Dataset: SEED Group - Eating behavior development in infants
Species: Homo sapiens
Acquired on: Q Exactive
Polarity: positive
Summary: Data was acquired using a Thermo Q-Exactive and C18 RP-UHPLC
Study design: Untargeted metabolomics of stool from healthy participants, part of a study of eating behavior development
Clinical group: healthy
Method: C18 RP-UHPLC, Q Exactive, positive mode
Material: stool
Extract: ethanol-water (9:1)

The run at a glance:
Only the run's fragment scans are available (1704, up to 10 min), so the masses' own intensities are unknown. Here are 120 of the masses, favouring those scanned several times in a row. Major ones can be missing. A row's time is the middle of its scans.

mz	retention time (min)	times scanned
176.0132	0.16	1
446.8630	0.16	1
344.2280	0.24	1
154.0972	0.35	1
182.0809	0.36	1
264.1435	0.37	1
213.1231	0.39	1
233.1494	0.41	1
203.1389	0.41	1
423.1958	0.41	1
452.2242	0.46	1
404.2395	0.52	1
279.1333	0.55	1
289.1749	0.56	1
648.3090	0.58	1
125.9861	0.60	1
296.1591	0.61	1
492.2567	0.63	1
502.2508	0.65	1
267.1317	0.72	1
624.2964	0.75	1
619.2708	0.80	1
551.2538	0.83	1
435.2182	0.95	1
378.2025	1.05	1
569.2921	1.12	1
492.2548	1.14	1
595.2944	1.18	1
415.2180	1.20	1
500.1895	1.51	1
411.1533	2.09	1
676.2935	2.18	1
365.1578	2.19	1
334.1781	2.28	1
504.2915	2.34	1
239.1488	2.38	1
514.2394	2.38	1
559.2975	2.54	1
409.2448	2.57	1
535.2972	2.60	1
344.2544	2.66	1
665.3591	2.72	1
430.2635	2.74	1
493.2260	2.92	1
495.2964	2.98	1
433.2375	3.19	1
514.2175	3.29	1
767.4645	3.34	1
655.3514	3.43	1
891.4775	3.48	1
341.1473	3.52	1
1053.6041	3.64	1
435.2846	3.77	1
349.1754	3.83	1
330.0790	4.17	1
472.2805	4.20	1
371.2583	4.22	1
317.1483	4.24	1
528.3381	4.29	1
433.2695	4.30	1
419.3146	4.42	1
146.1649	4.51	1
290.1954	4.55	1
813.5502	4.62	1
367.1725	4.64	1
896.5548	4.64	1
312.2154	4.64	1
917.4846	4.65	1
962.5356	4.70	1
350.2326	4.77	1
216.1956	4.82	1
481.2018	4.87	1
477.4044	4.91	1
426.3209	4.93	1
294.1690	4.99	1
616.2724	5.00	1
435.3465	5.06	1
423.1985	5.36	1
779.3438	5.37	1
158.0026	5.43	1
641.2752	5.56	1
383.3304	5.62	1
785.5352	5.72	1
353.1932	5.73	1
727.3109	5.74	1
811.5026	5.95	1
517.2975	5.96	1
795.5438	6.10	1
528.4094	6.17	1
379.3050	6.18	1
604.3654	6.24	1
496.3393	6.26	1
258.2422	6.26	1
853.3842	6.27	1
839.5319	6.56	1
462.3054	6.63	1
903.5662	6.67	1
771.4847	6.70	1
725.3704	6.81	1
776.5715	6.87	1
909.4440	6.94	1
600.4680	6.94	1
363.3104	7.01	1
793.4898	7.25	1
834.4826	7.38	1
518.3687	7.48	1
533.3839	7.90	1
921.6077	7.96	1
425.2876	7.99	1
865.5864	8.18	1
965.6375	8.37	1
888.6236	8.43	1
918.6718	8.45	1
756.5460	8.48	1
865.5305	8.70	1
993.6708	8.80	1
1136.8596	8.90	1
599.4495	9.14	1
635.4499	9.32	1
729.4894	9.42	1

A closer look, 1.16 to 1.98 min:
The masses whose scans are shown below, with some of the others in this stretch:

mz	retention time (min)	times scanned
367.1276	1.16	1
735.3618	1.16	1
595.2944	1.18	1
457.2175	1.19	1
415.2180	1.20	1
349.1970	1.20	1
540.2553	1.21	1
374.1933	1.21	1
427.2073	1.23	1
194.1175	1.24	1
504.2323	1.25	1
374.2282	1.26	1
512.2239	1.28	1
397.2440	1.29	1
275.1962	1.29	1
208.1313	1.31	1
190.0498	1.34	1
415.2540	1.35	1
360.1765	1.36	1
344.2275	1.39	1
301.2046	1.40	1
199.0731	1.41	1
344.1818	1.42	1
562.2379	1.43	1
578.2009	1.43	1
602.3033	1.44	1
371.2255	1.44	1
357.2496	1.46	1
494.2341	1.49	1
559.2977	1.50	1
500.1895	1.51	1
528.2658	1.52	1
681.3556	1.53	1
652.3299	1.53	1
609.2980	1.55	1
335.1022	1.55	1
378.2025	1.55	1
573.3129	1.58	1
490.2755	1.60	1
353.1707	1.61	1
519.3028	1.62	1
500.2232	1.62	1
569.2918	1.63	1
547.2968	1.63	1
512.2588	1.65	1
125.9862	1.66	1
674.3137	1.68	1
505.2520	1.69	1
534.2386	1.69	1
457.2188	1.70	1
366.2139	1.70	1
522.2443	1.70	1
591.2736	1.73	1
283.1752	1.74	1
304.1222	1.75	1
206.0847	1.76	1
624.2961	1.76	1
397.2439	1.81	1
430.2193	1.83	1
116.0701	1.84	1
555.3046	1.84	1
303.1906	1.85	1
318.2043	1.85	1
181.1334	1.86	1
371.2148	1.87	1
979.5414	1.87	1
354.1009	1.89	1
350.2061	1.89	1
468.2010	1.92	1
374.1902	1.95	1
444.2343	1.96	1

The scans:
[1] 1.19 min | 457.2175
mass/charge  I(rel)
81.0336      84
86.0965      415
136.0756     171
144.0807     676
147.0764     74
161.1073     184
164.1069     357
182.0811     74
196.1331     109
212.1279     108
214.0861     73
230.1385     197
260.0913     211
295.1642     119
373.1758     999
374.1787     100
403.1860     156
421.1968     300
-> Likely formula C21H32N2O9 ([M+H]+, ion C21H33N2O9+). Estimated probability 0.79.
Peak assignments: 81.0336 = C5H5O+; 86.0965 = C5H12N+; 136.0756 = C8H10NO+; 144.0807 = C10H10N+; 147.0764 = C5H11N2O3+; 161.1073 = C10H13N2+; 164.1069 = C10H14NO+; 182.0811 = C9H12NO3+; 196.1331 = C11H18NO2+; 212.1279 = C11H18NO3+; 214.0861 = C13H12NO2+; 230.1385 = C11H20NO4+; 295.1642 = C15H23N2O4+ (C6H10O5 lost); 373.1758 = C20H25N2O5+; 403.1860 = C21H27N2O6+ (3 H2O lost); 421.1968 = C21H29N2O7+ (2 H2O lost)

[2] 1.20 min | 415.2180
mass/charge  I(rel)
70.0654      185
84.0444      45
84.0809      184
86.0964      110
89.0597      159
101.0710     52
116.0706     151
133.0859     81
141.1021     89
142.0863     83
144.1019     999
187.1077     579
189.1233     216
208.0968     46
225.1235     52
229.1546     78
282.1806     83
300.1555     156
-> Likely formula C18H30N4O7 ([M+H]+, ion C18H31N4O7+). A better scan would help confirm this. Estimated probability 0.84.
Peak assignments: 70.0654 = C4H8N+; 84.0444 = C4H6NO+; 84.0809 = C5H10N+; 86.0964 = C5H12N+; 89.0597 = C4H9O2+; 101.0710 = C4H9N2O+; 116.0706 = C5H10NO2+; 141.1021 = C7H13N2O+; 142.0863 = C7H12NO2+; 144.1019 = C7H14NO2+; 187.1077 = C8H15N2O3+; 189.1233 = C8H17N2O3+; 208.0968 = C11H14NO3+; 225.1235 = C11H17N2O3+ (C7H14N2O4 lost); 229.1546 = C11H21N2O3+ (C7H10N2O4 lost); 282.1806 = C14H24N3O3+ (C4H7NO4 lost); 300.1555 = C13H22N3O5+ (C5H9NO2 lost)

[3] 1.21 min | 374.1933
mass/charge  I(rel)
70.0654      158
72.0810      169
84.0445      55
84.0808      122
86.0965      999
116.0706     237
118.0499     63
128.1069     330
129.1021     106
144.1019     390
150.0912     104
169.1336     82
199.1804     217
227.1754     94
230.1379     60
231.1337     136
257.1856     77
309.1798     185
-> Likely formula C16H27N3O7 ([M+H]+, ion C16H28N3O7+). Estimated probability 0.95. Likely class: Carboxylic acids and derivatives.
Peak assignments: 70.0654 = C4H8N+; 72.0810 = C4H10N+; 84.0445 = C4H6NO+; 84.0808 = C5H10N+; 86.0965 = C5H12N+; 116.0706 = C5H10NO2+; 118.0499 = C4H8NO3+; 128.1069 = C7H14NO+; 129.1021 = C6H13N2O+; 144.1019 = C7H14NO2+; 150.0912 = C9H12NO+; 169.1336 = C9H17N2O+; 199.1804 = C11H23N2O+ (C5H5NO6 lost); 227.1754 = C12H23N2O2+ (C4H5NO5 lost); 230.1379 = C11H20NO4+ (C5H8N2O3 lost); 231.1337 = C10H19N2O4+ (C6H9NO3 lost); 257.1856 = C13H25N2O3+ (C3H3NO4 lost)

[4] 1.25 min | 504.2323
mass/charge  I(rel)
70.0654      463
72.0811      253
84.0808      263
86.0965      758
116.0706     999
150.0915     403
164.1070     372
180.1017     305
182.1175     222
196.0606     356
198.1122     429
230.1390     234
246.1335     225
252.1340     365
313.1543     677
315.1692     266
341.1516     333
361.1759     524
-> Small ions: 164.1070 C10H14NO+, 150.0915 C9H12NO+, 116.0706 C5H10NO2+, 86.0965 C5H12N+, 84.0808 C5H10N+, 72.0811 C4H10N+, 70.0654 C4H8N+. No formula scored well. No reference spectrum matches.

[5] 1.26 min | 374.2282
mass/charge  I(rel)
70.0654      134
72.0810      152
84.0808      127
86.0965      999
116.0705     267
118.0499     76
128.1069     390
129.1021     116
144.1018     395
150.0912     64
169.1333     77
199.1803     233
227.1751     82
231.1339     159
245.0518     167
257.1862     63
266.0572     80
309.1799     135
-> Likely formula C17H31N3O6 ([M+H]+, ion C17H32N3O6+). Estimated probability 0.91.
Peak assignments: 70.0654 = C4H8N+; 72.0810 = C4H10N+; 84.0808 = C5H10N+; 86.0965 = C5H12N+; 116.0705 = C5H10NO2+; 118.0499 = C4H8NO3+; 128.1069 = C7H14NO+; 129.1021 = C6H13N2O+; 144.1018 = C7H14NO2+; 150.0912 = C9H12NO+; 169.1333 = C9H17N2O+; 199.1803 = C11H23N2O+ (C6H9NO5 lost); 227.1751 = C12H23N2O2+ (C5H9NO4 lost); 231.1339 = C10H19N2O4+ (C7H13NO2 lost); 257.1862 = C13H25N2O3+ (C4H7NO3 lost); 309.1799 = C16H25N2O4+

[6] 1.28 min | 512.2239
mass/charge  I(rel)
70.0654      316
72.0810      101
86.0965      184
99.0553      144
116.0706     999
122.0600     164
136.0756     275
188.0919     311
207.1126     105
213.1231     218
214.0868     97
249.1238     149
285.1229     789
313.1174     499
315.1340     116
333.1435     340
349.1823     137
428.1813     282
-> Likely formula C23H33N3O10 ([M+H]+, ion C23H34N3O10+). Estimated probability 0.76.
Peak assignments: 70.0654 = C4H8N+; 72.0810 = C4H10N+; 86.0965 = C5H12N+; 99.0553 = C4H7N2O+; 116.0706 = C5H10NO2+; 122.0600 = C7H8NO+; 136.0756 = C8H10NO+; 188.0919 = C8H14NO4+; 207.1126 = C11H15N2O2+; 213.1231 = C10H17N2O3+; 214.0868 = C13H12NO2+; 249.1238 = C13H17N2O3+; 285.1229 = C16H17N2O3+; 315.1340 = C17H19N2O4+ (C6H15NO6 lost); 333.1435 = C17H21N2O5+ (C6H13NO5 lost); 428.1813 = C22H26N3O6+
Ranked candidates for C23H33N3O10 [M+H]+: 0.13 CC(NCC(=O)C(O)C(O)C(O)CO)C(=O)NC(Cc1ccc(O)cc1)C(=O)N1CCCC1C(=O)O (in silico); 0.87 not listed

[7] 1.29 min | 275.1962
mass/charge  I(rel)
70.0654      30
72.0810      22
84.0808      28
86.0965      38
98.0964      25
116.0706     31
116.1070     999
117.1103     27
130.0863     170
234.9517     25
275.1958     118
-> Likely formula C13H26N2O4 ([M+H]+, ion C13H27N2O4+). Estimated probability 0.98. Likely class: Carboxylic acids and derivatives.
Peak assignments: 116.1070 = C6H14NO+ (C7H13NO3 lost); 130.0863 = C6H12NO2+ (C7H15NO2 lost); 275.1958 = C13H27N2O4+ precursor

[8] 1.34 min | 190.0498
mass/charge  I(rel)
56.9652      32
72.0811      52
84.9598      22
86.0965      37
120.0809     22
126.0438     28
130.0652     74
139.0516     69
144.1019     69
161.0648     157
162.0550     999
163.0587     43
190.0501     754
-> Likely formula C10H7NO3 ([M+H]+, ion C10H8NO3+). Estimated probability 0.90.
Peak assignments: 162.0550 = C9H8NO2+ (CO lost); 190.0501 = C10H8NO3+ precursor
Ranked candidates for C10H7NO3 [M+H]+: 0.39 Kynurenic acid, O=C(O)c1cc(=O)c2ccccc2[nH]1; 0.08 (8-hydroxyquinolin-2-yl) formate, O=COc1ccc2cccc(O)c2n1; 0.05 4-acetyl-1,3-benzoxazole-2-carbaldehyde, CC(=O)c1cccc2oc(C=O)nc12; 0.48 not listed

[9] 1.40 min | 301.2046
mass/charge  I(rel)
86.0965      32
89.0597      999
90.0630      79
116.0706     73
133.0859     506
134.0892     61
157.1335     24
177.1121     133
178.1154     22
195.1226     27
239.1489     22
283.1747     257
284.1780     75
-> Likely Hexaethylene glycol, OCCOCCOCCOCCOCCOCCO (C12H26O7, [M+NH4]+). What was isolated is the M+1 isotope of that ion. Estimated probability 0.75.

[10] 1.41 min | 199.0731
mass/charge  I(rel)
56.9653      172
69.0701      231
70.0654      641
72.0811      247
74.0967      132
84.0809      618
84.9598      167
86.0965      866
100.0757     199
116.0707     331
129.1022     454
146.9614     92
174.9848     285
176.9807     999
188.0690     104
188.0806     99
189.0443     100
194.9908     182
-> Small ions: 116.0707 C5H10NO2+, 100.0757 C5H10NO+, 84.0809 C5H10N+, 74.0967 C4H12N+, 72.0811 C4H10N+, 70.0654 C4H8N+, 69.0701 C5H9+. No formula scored well. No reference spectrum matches.

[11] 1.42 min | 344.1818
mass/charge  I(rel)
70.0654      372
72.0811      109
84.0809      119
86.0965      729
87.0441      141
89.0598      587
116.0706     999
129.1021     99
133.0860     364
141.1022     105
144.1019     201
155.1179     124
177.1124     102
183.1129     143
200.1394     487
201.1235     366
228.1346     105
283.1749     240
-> Likely formula C15H25N3O6 ([M+H]+, ion C15H26N3O6+). Estimated probability 0.97. Likely class: Carboxylic acids and derivatives.
Peak assignments: 70.0654 = C4H8N+; 72.0811 = C4H10N+; 84.0809 = C5H10N+; 86.0965 = C5H12N+; 87.0441 = C4H7O2+; 89.0598 = C4H9O2+; 116.0706 = C5H10NO2+; 129.1021 = C6H13N2O+; 141.1022 = C7H13N2O+; 144.1019 = C7H14NO2+; 155.1179 = C8H15N2O+ (C7H11NO5 lost); 177.1124 = C8H17O4+ (C7H9N3O2 lost); 183.1129 = C9H15N2O2+ (C6H11NO4 lost); 200.1394 = C9H18N3O2+ (C6H8O4 lost); 201.1235 = C9H17N2O3+ (C6H9NO3 lost); 228.1346 = C10H18N3O3+ (C5H8O3 lost)
Ranked candidates for C15H25N3O6 [M+H]+: 0.06 Asp-Leu-Pro, CC(C)CC(NC(=O)C(N)CC(=O)O)C(=O)N1CCCC1C(=O)O; 0.05 Asp-Ile-Pro, CCC(C)C(NC(=O)C(N)CC(=O)O)C(=O)N1CCCC1C(=O)O; 0.89 not listed

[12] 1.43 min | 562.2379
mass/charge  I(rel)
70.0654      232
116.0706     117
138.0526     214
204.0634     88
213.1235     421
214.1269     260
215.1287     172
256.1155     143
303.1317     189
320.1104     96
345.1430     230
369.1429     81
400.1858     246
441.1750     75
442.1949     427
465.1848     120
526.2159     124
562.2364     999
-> Likely formula C25H37N3O10 ([M+Na]+, ion C25H37N3NaO10+). Estimated probability 0.97. Likely class: Carboxylic acids and derivatives.
Peak assignments: 70.0654 = C4H8N+; 116.0706 = C5H10NO2+; 138.0526 = C5H9NNaO2+; 204.0634 = C9H11NNaO3+; 213.1235 = C10H17N2O3+; 215.1287 = C11H19O4+; 256.1155 = C10H19NNaO5+; 303.1317 = C14H20N2NaO4+; 320.1104 = C14H19NNaO6+; 369.1429 = C18H22N2NaO5+ (C7H15NO5 lost); 442.1949 = C21H29N3NaO6+ (C4H8O4 lost); 562.2364 = C25H37N3NaO10+ precursor
Ranked candidates for C25H37N3O10 [M+Na]+: 0.11 CC(C)C(NCC(=O)C(O)C(O)C(O)CO)C(=O)NC(Cc1ccc(O)cc1)C(=O)N1CCCC1C(=O)O (in silico); 0.89 not listed

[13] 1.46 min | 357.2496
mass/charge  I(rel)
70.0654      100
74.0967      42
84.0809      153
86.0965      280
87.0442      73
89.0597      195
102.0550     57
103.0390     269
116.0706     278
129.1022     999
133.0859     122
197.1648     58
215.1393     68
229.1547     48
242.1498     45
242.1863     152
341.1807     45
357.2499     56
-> Likely formula C17H32N4O4 ([M+H]+, ion C17H33N4O4+). Estimated probability 0.99.
Peak assignments: 70.0654 = C4H8N+; 74.0967 = C4H12N+; 84.0809 = C5H10N+; 86.0965 = C5H12N+; 87.0442 = C4H7O2+; 102.0550 = C4H8NO2+; 103.0390 = C4H7O3+; 116.0706 = C5H10NO2+; 129.1022 = C6H13N2O+; 197.1648 = C11H21N2O+ (C6H12N2O3 lost); 215.1393 = C10H19N2O3+ (C7H14N2O lost); 229.1547 = C11H21N2O3+ (C6H12N2O lost); 242.1498 = C11H20N3O3+ (C6H13NO lost); 242.1863 = C12H24N3O2+ (C5H9NO2 lost); 357.2499 = C17H33N4O4+ precursor

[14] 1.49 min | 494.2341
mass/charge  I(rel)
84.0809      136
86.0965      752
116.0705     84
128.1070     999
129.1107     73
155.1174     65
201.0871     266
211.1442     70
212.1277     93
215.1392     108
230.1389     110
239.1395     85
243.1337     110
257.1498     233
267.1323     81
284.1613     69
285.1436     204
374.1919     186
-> Small ions: 128.1070 C7H14NO+, 116.0705 C5H10NO2+, 86.0965 C5H12N+, 84.0809 C5H10N+. Formula candidates: C20H36N3O11+ 0.11. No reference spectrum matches.

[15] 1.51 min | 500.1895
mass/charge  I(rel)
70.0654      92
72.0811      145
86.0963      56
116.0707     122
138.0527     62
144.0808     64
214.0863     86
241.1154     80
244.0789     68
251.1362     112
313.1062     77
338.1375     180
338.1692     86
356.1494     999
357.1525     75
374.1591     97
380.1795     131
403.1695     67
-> Neutral losses: C6H10O5 to 338.1375. Small ions: 144.0808 C10H10N+, 116.0707 C5H10NO2+, 86.0963 C5H12N+, 72.0811 C4H10N+, 70.0654 C4H8N+. Formula candidates: C24H31NNaO9+ 0.14. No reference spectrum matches.

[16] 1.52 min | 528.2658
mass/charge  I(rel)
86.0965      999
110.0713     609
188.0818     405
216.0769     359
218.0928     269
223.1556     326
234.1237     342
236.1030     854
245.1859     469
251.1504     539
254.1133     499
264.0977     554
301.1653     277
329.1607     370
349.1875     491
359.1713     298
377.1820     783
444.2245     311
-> Likely formula C23H37N5O9 ([M+H]+, ion C23H38N5O9+). Estimated probability 0.90. Likely class: Carboxylic acids and derivatives.
Peak assignments: 86.0965 = C5H12N+; 110.0713 = C5H8N3+; 188.0818 = C10H10N3O+; 216.0769 = C11H10N3O2+; 218.0928 = C11H12N3O2+; 223.1556 = C11H19N4O+; 234.1237 = C12H16N3O2+; 236.1030 = C11H14N3O3+; 245.1859 = C12H25N2O3+; 251.1504 = C12H19N4O2+; 254.1133 = C11H16N3O4+; 264.0977 = C12H14N3O4+; 329.1607 = C16H25O7+ (C7H13N5O2 lost); 349.1875 = C17H25N4O4+ (C6H13NO5 lost); 359.1713 = C17H27O8+ (C6H11N5O lost)
Ranked candidates for C23H37N5O9 [M+H]+: 0.15 CC(C)CC(NC(=O)C(Cc1cnc[nH]1)NCC(=O)C(O)C(O)C(O)CO)C(=O)N1CCCC1C(=O)O (in silico); 0.05 CCC(C)C(NC(=O)C(Cc1cnc[nH]1)NCC(=O)C(O)C(O)C(O)CO)C(=O)N1CCCC1C(=O)O (in silico); 0.80 not listed

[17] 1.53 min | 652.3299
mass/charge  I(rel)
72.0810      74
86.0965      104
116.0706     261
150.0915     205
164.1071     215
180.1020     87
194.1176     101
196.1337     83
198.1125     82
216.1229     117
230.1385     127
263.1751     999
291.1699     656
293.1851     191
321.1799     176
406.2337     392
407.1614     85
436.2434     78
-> Small ions: 164.1071 C10H14NO+, 150.0915 C9H12NO+, 116.0706 C5H10NO2+, 86.0965 C5H12N+, 72.0810 C4H10N+. No formula scored well. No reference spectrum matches.

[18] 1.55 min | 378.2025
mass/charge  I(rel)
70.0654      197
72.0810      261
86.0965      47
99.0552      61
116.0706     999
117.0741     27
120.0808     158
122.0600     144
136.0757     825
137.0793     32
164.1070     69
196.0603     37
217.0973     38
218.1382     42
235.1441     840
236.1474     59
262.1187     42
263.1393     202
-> Likely formula C19H27N3O5 ([M+H]+, ion C19H28N3O5+). Estimated probability 0.98. Likely class: Carboxylic acids and derivatives.
Peak assignments: 70.0654 = C4H8N+; 72.0810 = C4H10N+; 86.0965 = C5H12N+; 99.0552 = C4H7N2O+; 116.0706 = C5H10NO2+; 120.0808 = C8H10N+; 122.0600 = C7H8NO+; 136.0757 = C8H10NO+; 164.1070 = C10H14NO+; 218.1382 = C10H20NO4+ (C9H8N2O lost); 235.1441 = C13H19N2O2+ (C6H9NO3 lost); 262.1187 = C13H16N3O3+ (C6H12O2 lost); 263.1393 = C14H19N2O3+ (C5H9NO2 lost)
Ranked candidates for C19H27N3O5 [M+H]+: 0.27 Val-Tyr-Pro, CC(C)C(N)C(=O)NC(Cc1ccc(O)cc1)C(=O)N1CCCC1C(=O)O; 0.20 Tyr-Val-Pro, CC(C)C(NC(=O)C(N)Cc1ccc(O)cc1)C(=O)N1CCCC1C(=O)O; 0.53 not listed

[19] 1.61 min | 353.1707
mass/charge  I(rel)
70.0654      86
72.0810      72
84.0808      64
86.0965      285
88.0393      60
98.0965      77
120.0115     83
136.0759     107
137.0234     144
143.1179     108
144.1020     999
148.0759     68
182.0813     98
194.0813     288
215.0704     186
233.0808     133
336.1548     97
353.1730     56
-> Likely formula C17H24N2O6 ([M+H]+, ion C17H25N2O6+). Estimated probability 0.95. Likely class: Carboxylic acids and derivatives.
Peak assignments: 70.0654 = C4H8N+; 72.0810 = C4H10N+; 84.0808 = C5H10N+; 86.0965 = C5H12N+; 88.0393 = C3H6NO2+; 98.0965 = C6H12N+; 136.0759 = C8H10NO+; 137.0234 = C7H5O3+; 143.1179 = C7H15N2O+; 144.1020 = C7H14NO2+; 148.0759 = C9H10NO+; 182.0813 = C9H12NO3+ (C8H13NO3 lost); 194.0813 = C10H12NO3+ (C7H13NO3 lost); 233.0808 = C13H13O4+ (C4H12N2O2 lost); 353.1730 = C17H25N2O6+ precursor

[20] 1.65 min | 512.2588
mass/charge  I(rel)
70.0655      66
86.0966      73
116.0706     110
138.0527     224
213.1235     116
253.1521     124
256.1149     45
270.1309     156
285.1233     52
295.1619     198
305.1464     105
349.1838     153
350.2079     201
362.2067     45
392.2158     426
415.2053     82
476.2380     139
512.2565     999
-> Likely formula C22H39N3O9 ([M+Na]+, ion C22H39N3NaO9+). Estimated probability 0.99. Likely class: Carboxylic acids and derivatives.
Peak assignments: 70.0655 = C4H8N+; 86.0966 = C5H12N+; 116.0706 = C5H10NO2+; 138.0527 = C5H9NNaO2+; 213.1235 = C10H17N2O3+; 253.1521 = C11H22N2NaO3+; 270.1309 = C11H21NNaO5+; 295.1619 = C13H24N2NaO4+; 305.1464 = C14H22N2NaO4+; 349.1838 = C14H30NaO8+ (C8H9N3O lost); 362.2067 = C19H28N3O4+; 392.2158 = C18H31N3NaO5+ (C4H8O4 lost); 415.2053 = C17H32N2NaO8+ (C5H7NO lost); 512.2565 = C22H39N3NaO9+ precursor

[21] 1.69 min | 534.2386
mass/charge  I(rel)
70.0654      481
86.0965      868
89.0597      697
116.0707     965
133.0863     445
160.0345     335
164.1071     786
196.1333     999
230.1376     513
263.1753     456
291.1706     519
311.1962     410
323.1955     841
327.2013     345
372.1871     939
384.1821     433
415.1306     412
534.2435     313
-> Comes out with scan 20, and the two masses fit one molecule, C22H39N3O9, as [M+Na]+ there and [M+2Na-H]+ here. Going by this scan only: Tentative composition C21H36N5O11+. This spectrum alone may not be enough to confirm it. Estimated probability 0.51.
Peak assignments: 70.0654 = C4H8N+; 86.0965 = C5H12N+; 89.0597 = C4H9O2+; 116.0707 = C5H10NO2+; 160.0345 = C4H6N3O4+; 164.1071 = C10H14NO+; 196.1333 = C11H18NO2+; 263.1753 = C15H23N2O2+; 291.1706 = C16H23N2O3+; 311.1962 = C16H27N2O4+; 323.1955 = C17H27N2O4+; 372.1871 = C15H26N5O6+ (C6H10O5 lost); 534.2435 = C21H36N5O11+ precursor

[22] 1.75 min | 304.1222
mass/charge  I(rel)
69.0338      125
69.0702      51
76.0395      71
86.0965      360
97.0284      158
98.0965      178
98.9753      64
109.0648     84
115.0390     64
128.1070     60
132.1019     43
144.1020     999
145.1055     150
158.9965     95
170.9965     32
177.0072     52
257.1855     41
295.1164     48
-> Tentative composition C13H22NO5S+. A better scan would help confirm this. Estimated probability 0.57.
Peak assignments: 69.0338 = C4H5O+; 69.0702 = C5H9+; 76.0395 = C2H6NO2+; 86.0965 = C5H12N+; 97.0284 = C5H5O2+; 98.0965 = C6H12N+; 98.9753 = H3O4S+; 109.0648 = C7H9O+ (C6H13NO4S lost); 115.0390 = C5H7O3+ (C8H15NO2S lost); 128.1070 = C7H14NO+ (C6H8O4S lost); 132.1019 = C6H14NO2+ (C7H8O3S lost); 144.1020 = C7H14NO2+ (C6H8O3S lost)

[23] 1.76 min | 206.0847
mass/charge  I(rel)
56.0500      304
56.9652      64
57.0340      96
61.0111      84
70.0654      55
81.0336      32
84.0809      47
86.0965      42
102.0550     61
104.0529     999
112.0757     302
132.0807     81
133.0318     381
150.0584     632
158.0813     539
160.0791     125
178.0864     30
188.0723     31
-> Level 2: C8H15NO3S | [M+H]+ | CCC(=O)NC(CCSC)C(=O)O.
Peak assignments: 56.0500 = C3H6N+ (C5H10O3S lost); 57.0340 = C3H5O+ (C5H11NO2S lost); 61.0111 = C2H5S+ (C6H11NO3 lost); 102.0550 = C4H8NO2+ (C4H8OS lost); 104.0529 = C4H10NS+ (C4H6O3 lost); 112.0757 = C6H10NO+ (C2H6O2S lost); 133.0318 = C5H9O2S+ from *C(CCSC)C(=O)O; 150.0584 = C5H12NO2S+ from *NC(CCSC)C(=O)O; 158.0813 = C7H12NO3+ (CH4S lost); 160.0791 = C7H14NOS+ (CH2O2 lost)

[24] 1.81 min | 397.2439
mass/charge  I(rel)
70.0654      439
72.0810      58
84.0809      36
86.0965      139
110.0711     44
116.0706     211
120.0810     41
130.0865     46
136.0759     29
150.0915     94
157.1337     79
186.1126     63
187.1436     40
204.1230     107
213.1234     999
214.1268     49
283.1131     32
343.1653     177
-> Likely formula C19H32N4O5 ([M+H]+, ion C19H33N4O5+). Estimated probability 0.95. Likely class: Polypeptides.
Peak assignments: 70.0654 = C4H8N+; 72.0810 = C4H10N+; 86.0965 = C5H12N+; 110.0711 = C5H8N3+; 116.0706 = C5H10NO2+; 120.0810 = C8H10N+; 130.0865 = C6H12NO2+; 150.0915 = C9H12NO+; 157.1337 = C8H17N2O+; 186.1126 = C9H16NO3+; 204.1230 = C9H18NO4+ (C10H15N3O lost); 213.1234 = C10H17N2O3+ (C9H16N2O2 lost)
Ranked candidates for C19H32N4O5 [M+H]+: 0.09 CC(C)CC(NC(=O)C(C)N)C(=O)N1CCCC1C(=O)N1CCCC1C(=O)O (in silico); 0.07 CCC(C)C(NC(=O)C(C)N)C(=O)N1CCCC1C(=O)N1CCCC1C(=O)O (in silico); 0.03 CC(C)CC(N)C(=O)NC(C)C(=O)N1CCCC1C(=O)N1CCCC1C(=O)O (in silico); 0.81 not listed

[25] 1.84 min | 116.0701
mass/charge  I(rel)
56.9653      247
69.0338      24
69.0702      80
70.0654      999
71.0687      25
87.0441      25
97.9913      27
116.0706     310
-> [M+H]+ of C5H9NO2; a weak lead is Proline, O=C(O)C1CCCN1 or something close to it. Estimated probability 0.61. Likely class: Carboxylic acids and derivatives.
Peak assignments: 70.0654 = C4H8N+ (CH2O2 lost); 116.0706 = C5H10NO2+ precursor
Ranked candidates for C5H9NO2 [M+H]+: 0.45 Proline, O=C(O)C1CCCN1; 0.55 not listed

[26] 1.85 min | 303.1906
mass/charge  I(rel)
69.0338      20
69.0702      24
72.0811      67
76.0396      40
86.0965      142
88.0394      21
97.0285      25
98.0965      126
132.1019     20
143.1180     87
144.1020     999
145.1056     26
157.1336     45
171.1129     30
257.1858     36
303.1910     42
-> Likely formula C14H26N2O5 ([M+H]+, ion C14H27N2O5+). Estimated probability 0.94. Likely class: Carboxylic acids and derivatives.
Peak assignments: 72.0811 = C4H10N+; 86.0965 = C5H12N+; 98.0965 = C6H12N+; 143.1180 = C7H15N2O+ (C7H12O4 lost); 144.1020 = C7H14NO2+ (C7H13NO3 lost); 157.1336 = C8H17N2O+ (C6H10O4 lost); 303.1910 = C14H27N2O5+ precursor

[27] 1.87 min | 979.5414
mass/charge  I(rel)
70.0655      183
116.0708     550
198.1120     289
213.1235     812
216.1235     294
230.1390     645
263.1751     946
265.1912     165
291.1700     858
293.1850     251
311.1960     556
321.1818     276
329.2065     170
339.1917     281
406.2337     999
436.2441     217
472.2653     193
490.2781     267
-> Likely formula C22H39N3O9 ([2M+H]+, ion C44H79N6O18+). Another ion of the same compound would help confirm this. Estimated probability 0.70.
Peak assignments: 70.0655 = C4H8N+; 116.0708 = C5H10NO2+; 198.1120 = C10H16NO3+; 213.1235 = C10H17N2O3+; 263.1751 = C15H23N2O2+; 265.1912 = C15H25N2O2+; 291.1700 = C16H23N2O3+; 293.1850 = C16H25N2O3+; 311.1960 = C16H27N2O4+; 329.2065 = C16H29N2O5+; 406.2337 = C21H32N3O5+; 436.2441 = C22H34N3O6+

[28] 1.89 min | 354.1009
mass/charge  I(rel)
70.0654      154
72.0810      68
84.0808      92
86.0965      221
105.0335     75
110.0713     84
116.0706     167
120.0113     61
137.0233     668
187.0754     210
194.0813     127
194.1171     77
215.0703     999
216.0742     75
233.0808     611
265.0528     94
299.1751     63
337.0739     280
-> The ion is C16H20NO6S+. Estimated probability 0.97.
Peak assignments: 70.0654 = C4H8N+; 72.0810 = C4H10N+; 84.0808 = C5H10N+; 86.0965 = C5H12N+; 105.0335 = C7H5O+; 116.0706 = C5H10NO2+; 120.0113 = C3H6NO2S+; 137.0233 = C7H5O3+; 187.0754 = C12H11O2+ (C4H9NO4S lost); 194.0813 = C10H12NO3+ (C6H8O3S lost); 194.1171 = C11H16NO2+ (C5H4O4S lost); 215.0703 = C13H11O3+ (C3H9NO3S lost); 233.0808 = C13H13O4+ (C3H7NO2S lost); 265.0528 = C13H13O4S+ (C3H7NO2 lost); 337.0739 = C16H17O6S+ (NH3 lost)

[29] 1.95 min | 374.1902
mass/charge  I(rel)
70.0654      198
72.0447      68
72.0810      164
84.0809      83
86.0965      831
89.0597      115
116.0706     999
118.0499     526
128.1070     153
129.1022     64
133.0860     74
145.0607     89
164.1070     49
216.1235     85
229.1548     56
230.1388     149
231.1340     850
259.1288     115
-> Likely formula C16H27N3O7 ([M+H]+, ion C16H28N3O7+). Estimated probability 0.99. Likely class: Carboxylic acids and derivatives.
Peak assignments: 70.0654 = C4H8N+; 72.0447 = C3H6NO+; 72.0810 = C4H10N+; 84.0809 = C5H10N+; 86.0965 = C5H12N+; 89.0597 = C4H9O2+; 116.0706 = C5H10NO2+; 118.0499 = C4H8NO3+; 128.1070 = C7H14NO+; 129.1022 = C6H13N2O+; 145.0607 = C5H9N2O3+; 164.1070 = C10H14NO+; 216.1235 = C10H18NO4+ (C6H10N2O3 lost); 229.1548 = C11H21N2O3+ (C5H7NO4 lost); 230.1388 = C11H20NO4+ (C5H8N2O3 lost); 231.1340 = C10H19N2O4+ (C6H9NO3 lost); 259.1288 = C11H19N2O5+ (C5H9NO2 lost)

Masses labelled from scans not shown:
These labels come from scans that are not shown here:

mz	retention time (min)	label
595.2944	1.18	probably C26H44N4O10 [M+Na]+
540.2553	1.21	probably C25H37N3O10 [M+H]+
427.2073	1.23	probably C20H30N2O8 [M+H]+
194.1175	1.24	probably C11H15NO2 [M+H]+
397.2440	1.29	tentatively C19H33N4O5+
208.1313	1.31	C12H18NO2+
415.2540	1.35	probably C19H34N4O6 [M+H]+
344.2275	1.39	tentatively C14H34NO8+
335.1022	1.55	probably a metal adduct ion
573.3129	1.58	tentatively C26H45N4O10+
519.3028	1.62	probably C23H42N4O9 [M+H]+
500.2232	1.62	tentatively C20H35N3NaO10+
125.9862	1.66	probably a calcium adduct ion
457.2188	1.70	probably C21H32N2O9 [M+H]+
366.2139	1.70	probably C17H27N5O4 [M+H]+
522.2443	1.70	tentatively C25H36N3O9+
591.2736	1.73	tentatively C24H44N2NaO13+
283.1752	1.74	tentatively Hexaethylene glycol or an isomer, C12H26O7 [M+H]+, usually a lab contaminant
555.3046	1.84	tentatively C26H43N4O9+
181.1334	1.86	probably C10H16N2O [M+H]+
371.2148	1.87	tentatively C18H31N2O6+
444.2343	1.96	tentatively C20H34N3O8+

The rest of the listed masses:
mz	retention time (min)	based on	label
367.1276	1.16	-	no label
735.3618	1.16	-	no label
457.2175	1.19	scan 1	probably C21H32N2O9 [M+H]+
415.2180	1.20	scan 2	probably C18H30N4O7 [M+H]+
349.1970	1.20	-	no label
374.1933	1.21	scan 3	probably C16H27N3O7 [M+H]+
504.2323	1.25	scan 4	no label
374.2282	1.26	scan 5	probably C17H31N3O6 [M+H]+
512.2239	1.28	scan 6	probably C23H33N3O10 [M+H]+
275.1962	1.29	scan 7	probably C13H26N2O4 [M+H]+
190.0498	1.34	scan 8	probably C10H7NO3 [M+H]+
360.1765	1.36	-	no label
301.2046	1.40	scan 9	perhaps an isotope peak of C12H30NO7+
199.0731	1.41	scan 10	no label
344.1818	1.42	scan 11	probably C15H25N3O6 [M+H]+
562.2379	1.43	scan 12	probably C25H37N3O10 [M+Na]+
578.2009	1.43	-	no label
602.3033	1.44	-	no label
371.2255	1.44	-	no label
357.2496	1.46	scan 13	probably C17H32N4O4 [M+H]+
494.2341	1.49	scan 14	no label
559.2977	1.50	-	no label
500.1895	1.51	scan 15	no label
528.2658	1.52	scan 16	probably C23H37N5O9 [M+H]+
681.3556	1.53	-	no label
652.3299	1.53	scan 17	no label
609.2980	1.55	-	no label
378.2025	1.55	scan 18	probably C19H27N3O5 [M+H]+
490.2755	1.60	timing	probably [M+H]+ of the molecule that gives 512.2588 (C22H39N3O9)
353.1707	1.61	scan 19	probably C17H24N2O6 [M+H]+
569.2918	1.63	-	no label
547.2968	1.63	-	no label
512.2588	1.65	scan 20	probably C22H39N3O9 [M+Na]+
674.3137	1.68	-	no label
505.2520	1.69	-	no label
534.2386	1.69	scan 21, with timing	tentatively C21H36N5O11+, though it may just be [M+2Na-H]+ of the molecule that gives 512.2588 (C22H39N3O9)
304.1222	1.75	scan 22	tentatively C13H22NO5S+
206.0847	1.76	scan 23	putatively CCC(=O)NC(CCSC)C(=O)O, C8H15NO3S [M+H]+
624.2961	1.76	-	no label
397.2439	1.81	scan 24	probably C19H32N4O5 [M+H]+
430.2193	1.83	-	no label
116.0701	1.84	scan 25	tentatively Proline or an isomer, C5H9NO2 [M+H]+
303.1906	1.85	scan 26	probably C14H26N2O5 [M+H]+
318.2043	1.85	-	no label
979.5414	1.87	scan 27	probably C22H39N3O9 [2M+H]+
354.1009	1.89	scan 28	C16H20NO6S+
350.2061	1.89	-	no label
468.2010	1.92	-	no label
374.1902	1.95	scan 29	probably C16H27N3O7 [M+H]+

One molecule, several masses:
- At 1.65 min, 2 masses probably come from one molecule, C22H39N3O9: 512.2588 [M+Na]+ and 490.2755 [M+H]+.